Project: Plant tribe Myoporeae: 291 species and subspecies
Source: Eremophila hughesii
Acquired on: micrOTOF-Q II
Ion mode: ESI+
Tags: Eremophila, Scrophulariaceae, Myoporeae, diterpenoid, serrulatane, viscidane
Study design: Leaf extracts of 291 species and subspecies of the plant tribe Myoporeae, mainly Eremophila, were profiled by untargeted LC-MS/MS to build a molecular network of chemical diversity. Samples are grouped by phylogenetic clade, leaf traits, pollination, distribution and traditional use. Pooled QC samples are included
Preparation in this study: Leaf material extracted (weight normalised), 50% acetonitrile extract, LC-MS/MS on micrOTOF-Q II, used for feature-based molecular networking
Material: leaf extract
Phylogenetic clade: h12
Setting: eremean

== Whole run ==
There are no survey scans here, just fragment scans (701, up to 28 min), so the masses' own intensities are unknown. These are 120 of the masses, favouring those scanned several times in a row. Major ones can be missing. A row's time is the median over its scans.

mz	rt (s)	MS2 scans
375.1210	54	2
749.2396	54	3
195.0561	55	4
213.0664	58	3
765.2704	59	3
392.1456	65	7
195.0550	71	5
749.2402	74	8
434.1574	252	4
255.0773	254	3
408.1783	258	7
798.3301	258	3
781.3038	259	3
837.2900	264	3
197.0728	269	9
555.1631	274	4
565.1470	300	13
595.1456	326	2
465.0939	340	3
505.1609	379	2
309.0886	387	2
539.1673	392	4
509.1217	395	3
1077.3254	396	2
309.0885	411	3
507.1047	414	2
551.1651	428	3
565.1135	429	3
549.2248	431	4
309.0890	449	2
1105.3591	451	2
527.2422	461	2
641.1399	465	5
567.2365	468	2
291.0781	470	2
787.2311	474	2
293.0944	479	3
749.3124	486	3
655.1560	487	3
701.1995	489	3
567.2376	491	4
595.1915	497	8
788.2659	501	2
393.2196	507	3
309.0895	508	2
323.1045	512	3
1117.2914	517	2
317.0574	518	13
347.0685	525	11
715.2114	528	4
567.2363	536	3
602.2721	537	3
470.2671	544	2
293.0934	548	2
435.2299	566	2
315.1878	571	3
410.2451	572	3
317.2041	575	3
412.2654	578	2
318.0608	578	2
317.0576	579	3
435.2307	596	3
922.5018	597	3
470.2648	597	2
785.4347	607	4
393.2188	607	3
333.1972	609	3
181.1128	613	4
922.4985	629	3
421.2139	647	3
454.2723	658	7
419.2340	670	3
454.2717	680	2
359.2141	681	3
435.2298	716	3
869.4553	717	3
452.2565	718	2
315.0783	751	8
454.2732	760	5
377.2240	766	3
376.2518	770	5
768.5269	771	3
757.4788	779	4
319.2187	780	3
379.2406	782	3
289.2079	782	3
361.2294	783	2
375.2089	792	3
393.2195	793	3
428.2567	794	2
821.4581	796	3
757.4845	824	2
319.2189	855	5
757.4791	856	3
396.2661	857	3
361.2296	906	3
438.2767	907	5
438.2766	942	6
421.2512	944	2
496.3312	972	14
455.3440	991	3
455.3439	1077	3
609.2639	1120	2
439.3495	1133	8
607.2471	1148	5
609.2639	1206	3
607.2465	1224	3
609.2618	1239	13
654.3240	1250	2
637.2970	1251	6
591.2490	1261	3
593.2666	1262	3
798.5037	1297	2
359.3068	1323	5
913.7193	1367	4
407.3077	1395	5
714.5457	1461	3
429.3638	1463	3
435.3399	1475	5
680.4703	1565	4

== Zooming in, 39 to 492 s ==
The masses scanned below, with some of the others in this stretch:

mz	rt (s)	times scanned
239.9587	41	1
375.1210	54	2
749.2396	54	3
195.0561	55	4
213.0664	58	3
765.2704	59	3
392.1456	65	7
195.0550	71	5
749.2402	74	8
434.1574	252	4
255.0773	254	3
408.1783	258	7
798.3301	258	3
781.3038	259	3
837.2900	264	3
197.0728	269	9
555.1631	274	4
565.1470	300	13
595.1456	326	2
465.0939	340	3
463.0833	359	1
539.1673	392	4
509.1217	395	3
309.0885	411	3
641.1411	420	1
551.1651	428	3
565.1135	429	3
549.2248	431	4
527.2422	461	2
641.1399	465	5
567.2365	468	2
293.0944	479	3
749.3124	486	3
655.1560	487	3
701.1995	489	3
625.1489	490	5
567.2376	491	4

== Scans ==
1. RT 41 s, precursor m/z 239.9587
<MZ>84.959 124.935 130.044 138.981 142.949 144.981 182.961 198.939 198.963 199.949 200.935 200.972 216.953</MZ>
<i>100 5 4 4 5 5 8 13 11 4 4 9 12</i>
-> Reads as inorganic or metal-containing ion. (p = 0.80)

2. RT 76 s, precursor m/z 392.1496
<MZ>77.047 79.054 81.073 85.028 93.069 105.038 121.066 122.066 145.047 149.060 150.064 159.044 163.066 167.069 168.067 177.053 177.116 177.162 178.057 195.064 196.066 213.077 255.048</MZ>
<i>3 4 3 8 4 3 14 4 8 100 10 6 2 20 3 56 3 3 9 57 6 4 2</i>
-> Likely Geniposidic acid, O=C(O)C1=COC(OC2OC(CO)C(O)C(O)C2O)C2C(CO)=CCC12 or a close isomer (C16H22O10, [M+NH4]+). (p = 0.70).
Possible structures for C16H22O10 [M+NH4]+ (probability): Geniposidic acid, O=C(O)C1=COC(OC2OC(CO)C(O)C(O)C2O)C2C(CO)=CCC12 36% | not listed 64%
Assigned peaks: 213.077 C10H13O5+ | 195.064 C10H11O4+ | 177.053 C10H9O3+ | 167.069 C9H11O3+ | 159.044 C10H7O2+ | 149.060 C9H9O2+ | 121.066 C8H9O+ | 85.028 C4H5O2+

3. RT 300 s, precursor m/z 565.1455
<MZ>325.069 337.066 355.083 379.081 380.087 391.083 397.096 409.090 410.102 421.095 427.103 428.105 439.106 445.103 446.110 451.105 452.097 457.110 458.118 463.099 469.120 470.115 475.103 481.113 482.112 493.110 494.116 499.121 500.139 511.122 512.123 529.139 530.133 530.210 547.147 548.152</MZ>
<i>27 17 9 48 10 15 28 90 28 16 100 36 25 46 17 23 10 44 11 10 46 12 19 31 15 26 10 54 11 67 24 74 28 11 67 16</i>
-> [M+H]+ of C26H28O14: Isoschaftoside, O=c1cc(-c2ccc(O)cc2)oc2c(C3OC(CO)C(O)C(O)C3O)c(O)c(C3OCC(O)C(O)C3O)c(O)c12, or an isomer much like it. (p = 0.93). Likely class: Flavonoids.
Possible structures for C26H28O14 [M+H]+ (probability): Isoschaftoside, O=c1cc(-c2ccc(O)cc2)oc2c(C3OC(CO)C(O)C(O)C3O)c(O)c(C3OCC(O)C(O)C3O)c(O)c12 27% | Schaftoside, O=c1cc(-c2ccc(O)cc2)oc2c(C3OCC(O)C(O)C3O)c(O)c(C3OC(CO)C(O)C(O)C3O)c(O)c12 25% | not listed 48%
Assigned peaks: 547.147 C26H27O13+ (loss of H2O) | 529.139 C26H25O12+ (loss of 2 H2O) | 511.122 C26H23O11+ (loss of 3 H2O) | 499.121 C25H23O11+ | 493.110 C26H21O10+ | 481.113 C25H21O10+ | 463.099 C25H19O9+ | 457.110 C23H21O10+ | 445.103 C18H21O13+ | 391.083 C15H19O12+ | 337.066 C19H13O6+ | 325.069 C18H13O6+

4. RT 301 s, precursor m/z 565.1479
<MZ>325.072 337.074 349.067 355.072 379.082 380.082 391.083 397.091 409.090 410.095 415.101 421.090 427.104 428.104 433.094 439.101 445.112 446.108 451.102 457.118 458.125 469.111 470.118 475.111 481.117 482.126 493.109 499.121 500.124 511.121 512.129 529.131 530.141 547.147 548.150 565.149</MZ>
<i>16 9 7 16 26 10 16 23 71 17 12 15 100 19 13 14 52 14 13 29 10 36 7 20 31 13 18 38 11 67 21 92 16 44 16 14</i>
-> [M+H]+ of C26H28O14: Isoschaftoside, O=c1cc(-c2ccc(O)cc2)oc2c(C3OC(CO)C(O)C(O)C3O)c(O)c(C3OCC(O)C(O)C3O)c(O)c12, or an isomer much like it. (p = 0.94). Likely class: Flavonoids.
Possible structures for C26H28O14 [M+H]+ (probability): Isoschaftoside, O=c1cc(-c2ccc(O)cc2)oc2c(C3OC(CO)C(O)C(O)C3O)c(O)c(C3OCC(O)C(O)C3O)c(O)c12 27% | Schaftoside, O=c1cc(-c2ccc(O)cc2)oc2c(C3OCC(O)C(O)C3O)c(O)c(C3OC(CO)C(O)C(O)C3O)c(O)c12 25% | not listed 48%
Assigned peaks: 565.149 C26H29O14+ precursor | 547.147 C26H27O13+ (loss of H2O) | 529.131 C26H25O12+ (loss of 2 H2O) | 511.121 C26H23O11+ (loss of 3 H2O) | 499.121 C25H23O11+ | 493.109 C26H21O10+ | 481.117 C25H21O10+ | 475.111 C19H23O14+ (loss of C7H6) | 469.111 C24H21O10+ | 457.118 C23H21O10+ | 451.102 C24H19O9+ | 445.112 C22H21O10+ | 439.101 C23H19O9+ | 421.090 C23H17O8+ | 415.101 C21H19O9+ | 397.091 C21H17O8+ | 391.083 C15H19O12+ | 379.082 C14H19O12+ | 325.072 C18H13O6+

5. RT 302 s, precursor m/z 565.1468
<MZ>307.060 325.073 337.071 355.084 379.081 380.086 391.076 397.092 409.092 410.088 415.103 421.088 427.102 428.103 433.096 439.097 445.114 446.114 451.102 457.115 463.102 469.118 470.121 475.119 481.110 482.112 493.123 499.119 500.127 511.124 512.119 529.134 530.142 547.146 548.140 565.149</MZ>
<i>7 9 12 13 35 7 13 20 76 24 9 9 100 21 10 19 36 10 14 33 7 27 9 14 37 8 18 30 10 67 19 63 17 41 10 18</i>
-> [M+H]+ of C26H28O14: Isoschaftoside, O=c1cc(-c2ccc(O)cc2)oc2c(C3OC(CO)C(O)C(O)C3O)c(O)c(C3OCC(O)C(O)C3O)c(O)c12, or an isomer much like it. (p = 0.94). Likely class: Flavonoids.
Possible structures for C26H28O14 [M+H]+ (probability): Isoschaftoside, O=c1cc(-c2ccc(O)cc2)oc2c(C3OC(CO)C(O)C(O)C3O)c(O)c(C3OCC(O)C(O)C3O)c(O)c12 27% | Schaftoside, O=c1cc(-c2ccc(O)cc2)oc2c(C3OCC(O)C(O)C3O)c(O)c(C3OC(CO)C(O)C(O)C3O)c(O)c12 25% | not listed 48%
Assigned peaks: 565.149 C26H29O14+ precursor | 547.146 C26H27O13+ (loss of H2O) | 529.134 C26H25O12+ (loss of 2 H2O) | 511.124 C26H23O11+ (loss of 3 H2O) | 499.119 C25H23O11+ | 481.110 C25H21O10+ | 475.119 C23H23O11+ (loss of C3H6O3) | 469.118 C24H21O10+ | 457.115 C23H21O10+ | 451.102 C24H19O9+ | 445.114 C22H21O10+ | 439.097 C23H19O9+ | 427.102 C22H19O9+ | 421.088 C23H17O8+ | 415.103 C21H19O9+ | 409.092 C15H21O13+ | 397.092 C21H17O8+ | 337.071 C19H13O6+ | 307.060 C18H11O5+

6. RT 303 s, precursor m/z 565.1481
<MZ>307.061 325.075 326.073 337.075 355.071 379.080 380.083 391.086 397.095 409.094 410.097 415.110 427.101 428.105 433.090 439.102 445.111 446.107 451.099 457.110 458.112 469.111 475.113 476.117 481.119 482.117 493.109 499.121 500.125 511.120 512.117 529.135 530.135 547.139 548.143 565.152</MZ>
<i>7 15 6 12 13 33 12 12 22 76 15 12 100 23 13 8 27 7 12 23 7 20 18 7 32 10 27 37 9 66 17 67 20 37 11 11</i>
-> [M+H]+ of C26H28O14: Isoschaftoside, O=c1cc(-c2ccc(O)cc2)oc2c(C3OC(CO)C(O)C(O)C3O)c(O)c(C3OCC(O)C(O)C3O)c(O)c12, or an isomer much like it. (p = 0.94). Likely class: Flavonoids.
Possible structures for C26H28O14 [M+H]+ (probability): Isoschaftoside, O=c1cc(-c2ccc(O)cc2)oc2c(C3OC(CO)C(O)C(O)C3O)c(O)c(C3OCC(O)C(O)C3O)c(O)c12 27% | Schaftoside, O=c1cc(-c2ccc(O)cc2)oc2c(C3OCC(O)C(O)C3O)c(O)c(C3OC(CO)C(O)C(O)C3O)c(O)c12 25% | not listed 48%
Assigned peaks: 565.152 C26H29O14+ precursor | 547.139 C26H27O13+ (loss of H2O) | 529.135 C26H25O12+ (loss of 2 H2O) | 511.120 C26H23O11+ (loss of 3 H2O) | 499.121 C25H23O11+ | 493.109 C26H21O10+ | 475.113 C19H23O14+ (loss of C7H6) | 469.111 C24H21O10+ | 457.110 C23H21O10+ | 451.099 C24H19O9+ | 445.111 C22H21O10+ | 439.102 C23H19O9+ | 433.090 C24H17O8+ | 427.101 C22H19O9+ | 415.110 C14H23O14+ | 409.094 C15H21O13+ | 391.086 C15H19O12+ | 337.075 C12H17O11+ | 325.075 C11H17O11+ | 307.061 C18H11O5+

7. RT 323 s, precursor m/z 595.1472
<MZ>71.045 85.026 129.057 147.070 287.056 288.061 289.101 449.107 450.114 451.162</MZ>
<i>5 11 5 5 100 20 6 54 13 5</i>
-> Likely formula C30H26O13 ([M+H]+, ion C30H27O13+). (p = 0.73). Likely class: Flavonoids.
Possible structures for C30H26O13 [M+H]+ (probability): Tiliroside, O=C(C=Cc1ccc(O)cc1)OCC1OC(Oc2c(-c3ccc(O)cc3)oc3cc(O)cc(O)c3c2=O)C(O)C(O)C1O 10% | buddlenoid A, O=C(C=Cc1ccc(O)cc1)OCC1OC(Oc2cc(O)c3c(=O)c(O)c(-c4ccc(O)cc4)oc3c2)C(O)C(O)C1O 5% | O=C(C=Cc1ccc(O)cc1)OCC1OC(Oc2cc3c(O)cc(=O)cc-3oc2-c2ccc(O)c(O)c2)C(O)C(O)C1O 4% | 7-O-(4-Hydroxycinnamoyl) astragalin, O=C(C=Cc1ccc(O)cc1)Oc1cc(O)c2c(=O)c(OC3OC(CO)C(O)C(O)C3O)c(-c3ccc(O)cc3)oc2c1 3% | not listed 78%
Assigned peaks: 289.101 C23H13+ | 287.056 C15H11O6+

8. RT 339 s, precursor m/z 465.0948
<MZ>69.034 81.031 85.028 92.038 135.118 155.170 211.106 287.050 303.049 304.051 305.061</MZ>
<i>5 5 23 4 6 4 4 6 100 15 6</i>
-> Composition C21H21O12+; not identified further. (p = 1.00).
Assigned peaks: 303.049 C15H11O7+ | 135.118 C10H15+ | 85.028 C4H5O2+ | 69.034 C4H5O+

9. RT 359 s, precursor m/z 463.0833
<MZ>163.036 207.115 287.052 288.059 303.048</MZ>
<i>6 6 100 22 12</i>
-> Tentative composition C21H19O12+. A better scan would help confirm this. (p = 0.75).
Possible structures (probability): O=C(O)C1OC(Oc2cc3c(O)cc(O)cc3[o+]c2-c2ccc(O)c(O)c2)C(O)C(O)C1O as [M]+ 7% | O=C(O)C1OC(Oc2cc(O)c3cc(O)c(-c4ccc(O)c(O)c4)[o+]c3c2)C(O)C(O)C1O as [M]+ 4% | Luteolin 7-glucuronide, O=C(O)C1OC(Oc2cc(O)c3c(=O)cc(-c4ccc(O)c(O)c4)oc3c2)C(O)C(O)C1O as [M+H]+ 3% | not listed 86%
Assigned peaks: 303.048 C15H11O7+ | 287.052 C15H11O6+ | 207.115 C16H15+

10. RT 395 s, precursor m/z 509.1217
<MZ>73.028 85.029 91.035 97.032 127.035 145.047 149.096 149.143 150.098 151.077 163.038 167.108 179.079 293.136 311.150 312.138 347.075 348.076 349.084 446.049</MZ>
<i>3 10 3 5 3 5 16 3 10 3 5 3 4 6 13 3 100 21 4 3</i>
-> Likely formula C23H24O13 ([M+H]+, ion C23H25O13+). A better scan would help confirm this. (p = 0.91).
Assigned peaks: 347.075 C17H15O8+ | 293.136 C16H21O5+ | 163.038 C9H7O3+ | 149.096 C10H13O+ | 85.029 C4H5O2+

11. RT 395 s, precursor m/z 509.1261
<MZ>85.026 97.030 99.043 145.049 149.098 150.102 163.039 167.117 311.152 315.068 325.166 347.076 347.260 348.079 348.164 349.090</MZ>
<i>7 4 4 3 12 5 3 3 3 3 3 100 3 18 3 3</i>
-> Likely formula C23H24O13 ([M+H]+, ion C23H25O13+). (p = 0.94). Likely class: Flavonoids.
Assigned peaks: 347.076 C17H15O8+

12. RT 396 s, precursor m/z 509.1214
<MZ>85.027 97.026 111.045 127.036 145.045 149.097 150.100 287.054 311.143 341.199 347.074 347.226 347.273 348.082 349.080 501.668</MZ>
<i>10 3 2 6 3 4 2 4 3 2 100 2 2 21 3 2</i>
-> Likely formula C23H24O13 ([M+H]+, ion C23H25O13+). (p = 0.95). Likely class: Flavonoids.
Assigned peaks: 347.074 C17H15O8+ | 149.097 C10H13O+ | 85.027 C4H5O2+

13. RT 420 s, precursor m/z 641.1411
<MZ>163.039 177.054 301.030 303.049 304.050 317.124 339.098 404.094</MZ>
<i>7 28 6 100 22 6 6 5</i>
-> Likely formula C31H28O15 ([M+H]+, ion C31H29O15+). (p = 0.81). Likely class: Flavonoids.
Possible structures (probability): COc1ccc(C=CC(=O)OCC2OC(Oc3cc4oc(-c5ccc(O)c(O)c5)cc(=O)c4c(O)c3O)C(O)C(O)C2O)cc1O as [M+H]+ (in silico) 12% | Delphinidin 3-feruloylglucoside, COc1cc(C=CC(=O)OCC2OC(Oc3cc4c(O)cc(O)cc4[o+]c3-c3cc(O)c(O)c(O)c3)C(O)C(O)C2O)ccc1O as [M]+ 5% | COc1ccc(C=CC(=O)OCC2OC(Oc3cc(O)c4c(=O)c(O)c(-c5ccc(O)c(O)c5)oc4c3)C(O)C(O)C2O)cc1O as [M+H]+ (in silico) 3% | not listed 80%
Assigned peaks: 339.098 C23H15O3+ | 303.049 C15H11O7+ | 177.054 C10H9O3+ | 163.039 C9H7O3+

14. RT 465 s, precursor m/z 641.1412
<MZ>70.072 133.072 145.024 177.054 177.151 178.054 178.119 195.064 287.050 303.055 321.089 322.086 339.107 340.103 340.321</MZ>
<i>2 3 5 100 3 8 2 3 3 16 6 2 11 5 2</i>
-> Composition C31H29O15+; not identified further. (p = 0.99).
Assigned peaks: 339.107 C16H19O8+ | 321.089 C23H13O2+ | 303.055 C8H15O12+ | 177.054 C10H9O3+

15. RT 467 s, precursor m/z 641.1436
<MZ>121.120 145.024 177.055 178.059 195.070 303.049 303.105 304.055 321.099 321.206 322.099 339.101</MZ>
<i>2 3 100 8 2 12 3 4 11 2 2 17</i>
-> Composition C31H29O15+; not identified further. (p = 0.99).
Assigned peaks: 339.101 C23H15O3+ | 303.049 C15H11O7+ | 177.055 C10H9O3+

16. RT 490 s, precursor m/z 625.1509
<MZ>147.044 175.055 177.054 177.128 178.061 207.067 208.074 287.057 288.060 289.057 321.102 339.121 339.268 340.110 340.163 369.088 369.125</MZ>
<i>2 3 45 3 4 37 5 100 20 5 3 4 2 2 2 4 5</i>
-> Likely formula C31H28O14 ([M+H]+, ion C31H29O14+). (p = 0.87).
Possible structures for C31H28O14 [M+H]+ (probability): Buddlenoid b, COc1cc(C=CC(=O)OCC2OC(Oc3cc(O)c4c(=O)c(O)c(-c5ccc(O)cc5)oc4c3)C(O)C(O)C2O)ccc1O 10% | COc1cc(C=CC(=O)OCC2OC(Oc3cc(O)c4c(=O)cc(-c5ccc(O)c(O)c5)oc4c3)C(O)C(O)C2O)ccc1O 4% | not listed 86%
Assigned peaks: 369.125 C28H17O+ | 339.121 C20H19O5+ | 289.057 C11H13O9+ | 287.057 C15H11O6+ | 207.067 C11H11O4+ | 177.054 C10H9O3+

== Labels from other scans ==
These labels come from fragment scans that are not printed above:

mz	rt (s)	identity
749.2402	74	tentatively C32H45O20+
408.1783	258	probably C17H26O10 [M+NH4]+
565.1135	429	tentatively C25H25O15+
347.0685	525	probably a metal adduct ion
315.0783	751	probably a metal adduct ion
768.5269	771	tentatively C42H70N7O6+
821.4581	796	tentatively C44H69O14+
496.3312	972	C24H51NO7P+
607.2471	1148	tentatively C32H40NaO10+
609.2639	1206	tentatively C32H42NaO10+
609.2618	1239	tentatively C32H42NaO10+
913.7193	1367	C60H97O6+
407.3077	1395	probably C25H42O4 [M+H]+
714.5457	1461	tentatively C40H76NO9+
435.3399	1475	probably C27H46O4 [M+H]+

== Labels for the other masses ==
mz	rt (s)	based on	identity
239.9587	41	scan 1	probably an inorganic or metal-containing ion
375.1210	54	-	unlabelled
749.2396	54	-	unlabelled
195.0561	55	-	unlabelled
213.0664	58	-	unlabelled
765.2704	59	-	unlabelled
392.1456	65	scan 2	likely Geniposidic acid or an isomer, C16H22O10 [M+NH4]+
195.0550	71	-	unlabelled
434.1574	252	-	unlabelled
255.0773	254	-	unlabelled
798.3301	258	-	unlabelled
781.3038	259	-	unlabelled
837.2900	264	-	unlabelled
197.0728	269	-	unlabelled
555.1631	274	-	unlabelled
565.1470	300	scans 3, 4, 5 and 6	Isoschaftoside or an isomer, C26H28O14 [M+H]+
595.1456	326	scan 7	probably C30H26O13 [M+H]+
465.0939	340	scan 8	C21H21O12+
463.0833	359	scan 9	tentatively C21H19O12+
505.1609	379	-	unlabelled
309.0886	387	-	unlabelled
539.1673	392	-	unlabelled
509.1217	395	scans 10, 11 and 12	probably C23H24O13 [M+H]+
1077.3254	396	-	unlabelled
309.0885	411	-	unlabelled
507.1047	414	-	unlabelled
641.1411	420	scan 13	probably C31H28O15 [M+H]+
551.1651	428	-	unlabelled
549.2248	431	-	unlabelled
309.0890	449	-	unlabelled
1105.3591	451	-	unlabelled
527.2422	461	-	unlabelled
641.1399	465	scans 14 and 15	C31H29O15+
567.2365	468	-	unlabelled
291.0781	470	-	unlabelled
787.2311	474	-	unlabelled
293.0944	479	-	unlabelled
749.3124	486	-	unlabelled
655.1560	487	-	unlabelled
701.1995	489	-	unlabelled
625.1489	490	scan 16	probably C31H28O14 [M+H]+
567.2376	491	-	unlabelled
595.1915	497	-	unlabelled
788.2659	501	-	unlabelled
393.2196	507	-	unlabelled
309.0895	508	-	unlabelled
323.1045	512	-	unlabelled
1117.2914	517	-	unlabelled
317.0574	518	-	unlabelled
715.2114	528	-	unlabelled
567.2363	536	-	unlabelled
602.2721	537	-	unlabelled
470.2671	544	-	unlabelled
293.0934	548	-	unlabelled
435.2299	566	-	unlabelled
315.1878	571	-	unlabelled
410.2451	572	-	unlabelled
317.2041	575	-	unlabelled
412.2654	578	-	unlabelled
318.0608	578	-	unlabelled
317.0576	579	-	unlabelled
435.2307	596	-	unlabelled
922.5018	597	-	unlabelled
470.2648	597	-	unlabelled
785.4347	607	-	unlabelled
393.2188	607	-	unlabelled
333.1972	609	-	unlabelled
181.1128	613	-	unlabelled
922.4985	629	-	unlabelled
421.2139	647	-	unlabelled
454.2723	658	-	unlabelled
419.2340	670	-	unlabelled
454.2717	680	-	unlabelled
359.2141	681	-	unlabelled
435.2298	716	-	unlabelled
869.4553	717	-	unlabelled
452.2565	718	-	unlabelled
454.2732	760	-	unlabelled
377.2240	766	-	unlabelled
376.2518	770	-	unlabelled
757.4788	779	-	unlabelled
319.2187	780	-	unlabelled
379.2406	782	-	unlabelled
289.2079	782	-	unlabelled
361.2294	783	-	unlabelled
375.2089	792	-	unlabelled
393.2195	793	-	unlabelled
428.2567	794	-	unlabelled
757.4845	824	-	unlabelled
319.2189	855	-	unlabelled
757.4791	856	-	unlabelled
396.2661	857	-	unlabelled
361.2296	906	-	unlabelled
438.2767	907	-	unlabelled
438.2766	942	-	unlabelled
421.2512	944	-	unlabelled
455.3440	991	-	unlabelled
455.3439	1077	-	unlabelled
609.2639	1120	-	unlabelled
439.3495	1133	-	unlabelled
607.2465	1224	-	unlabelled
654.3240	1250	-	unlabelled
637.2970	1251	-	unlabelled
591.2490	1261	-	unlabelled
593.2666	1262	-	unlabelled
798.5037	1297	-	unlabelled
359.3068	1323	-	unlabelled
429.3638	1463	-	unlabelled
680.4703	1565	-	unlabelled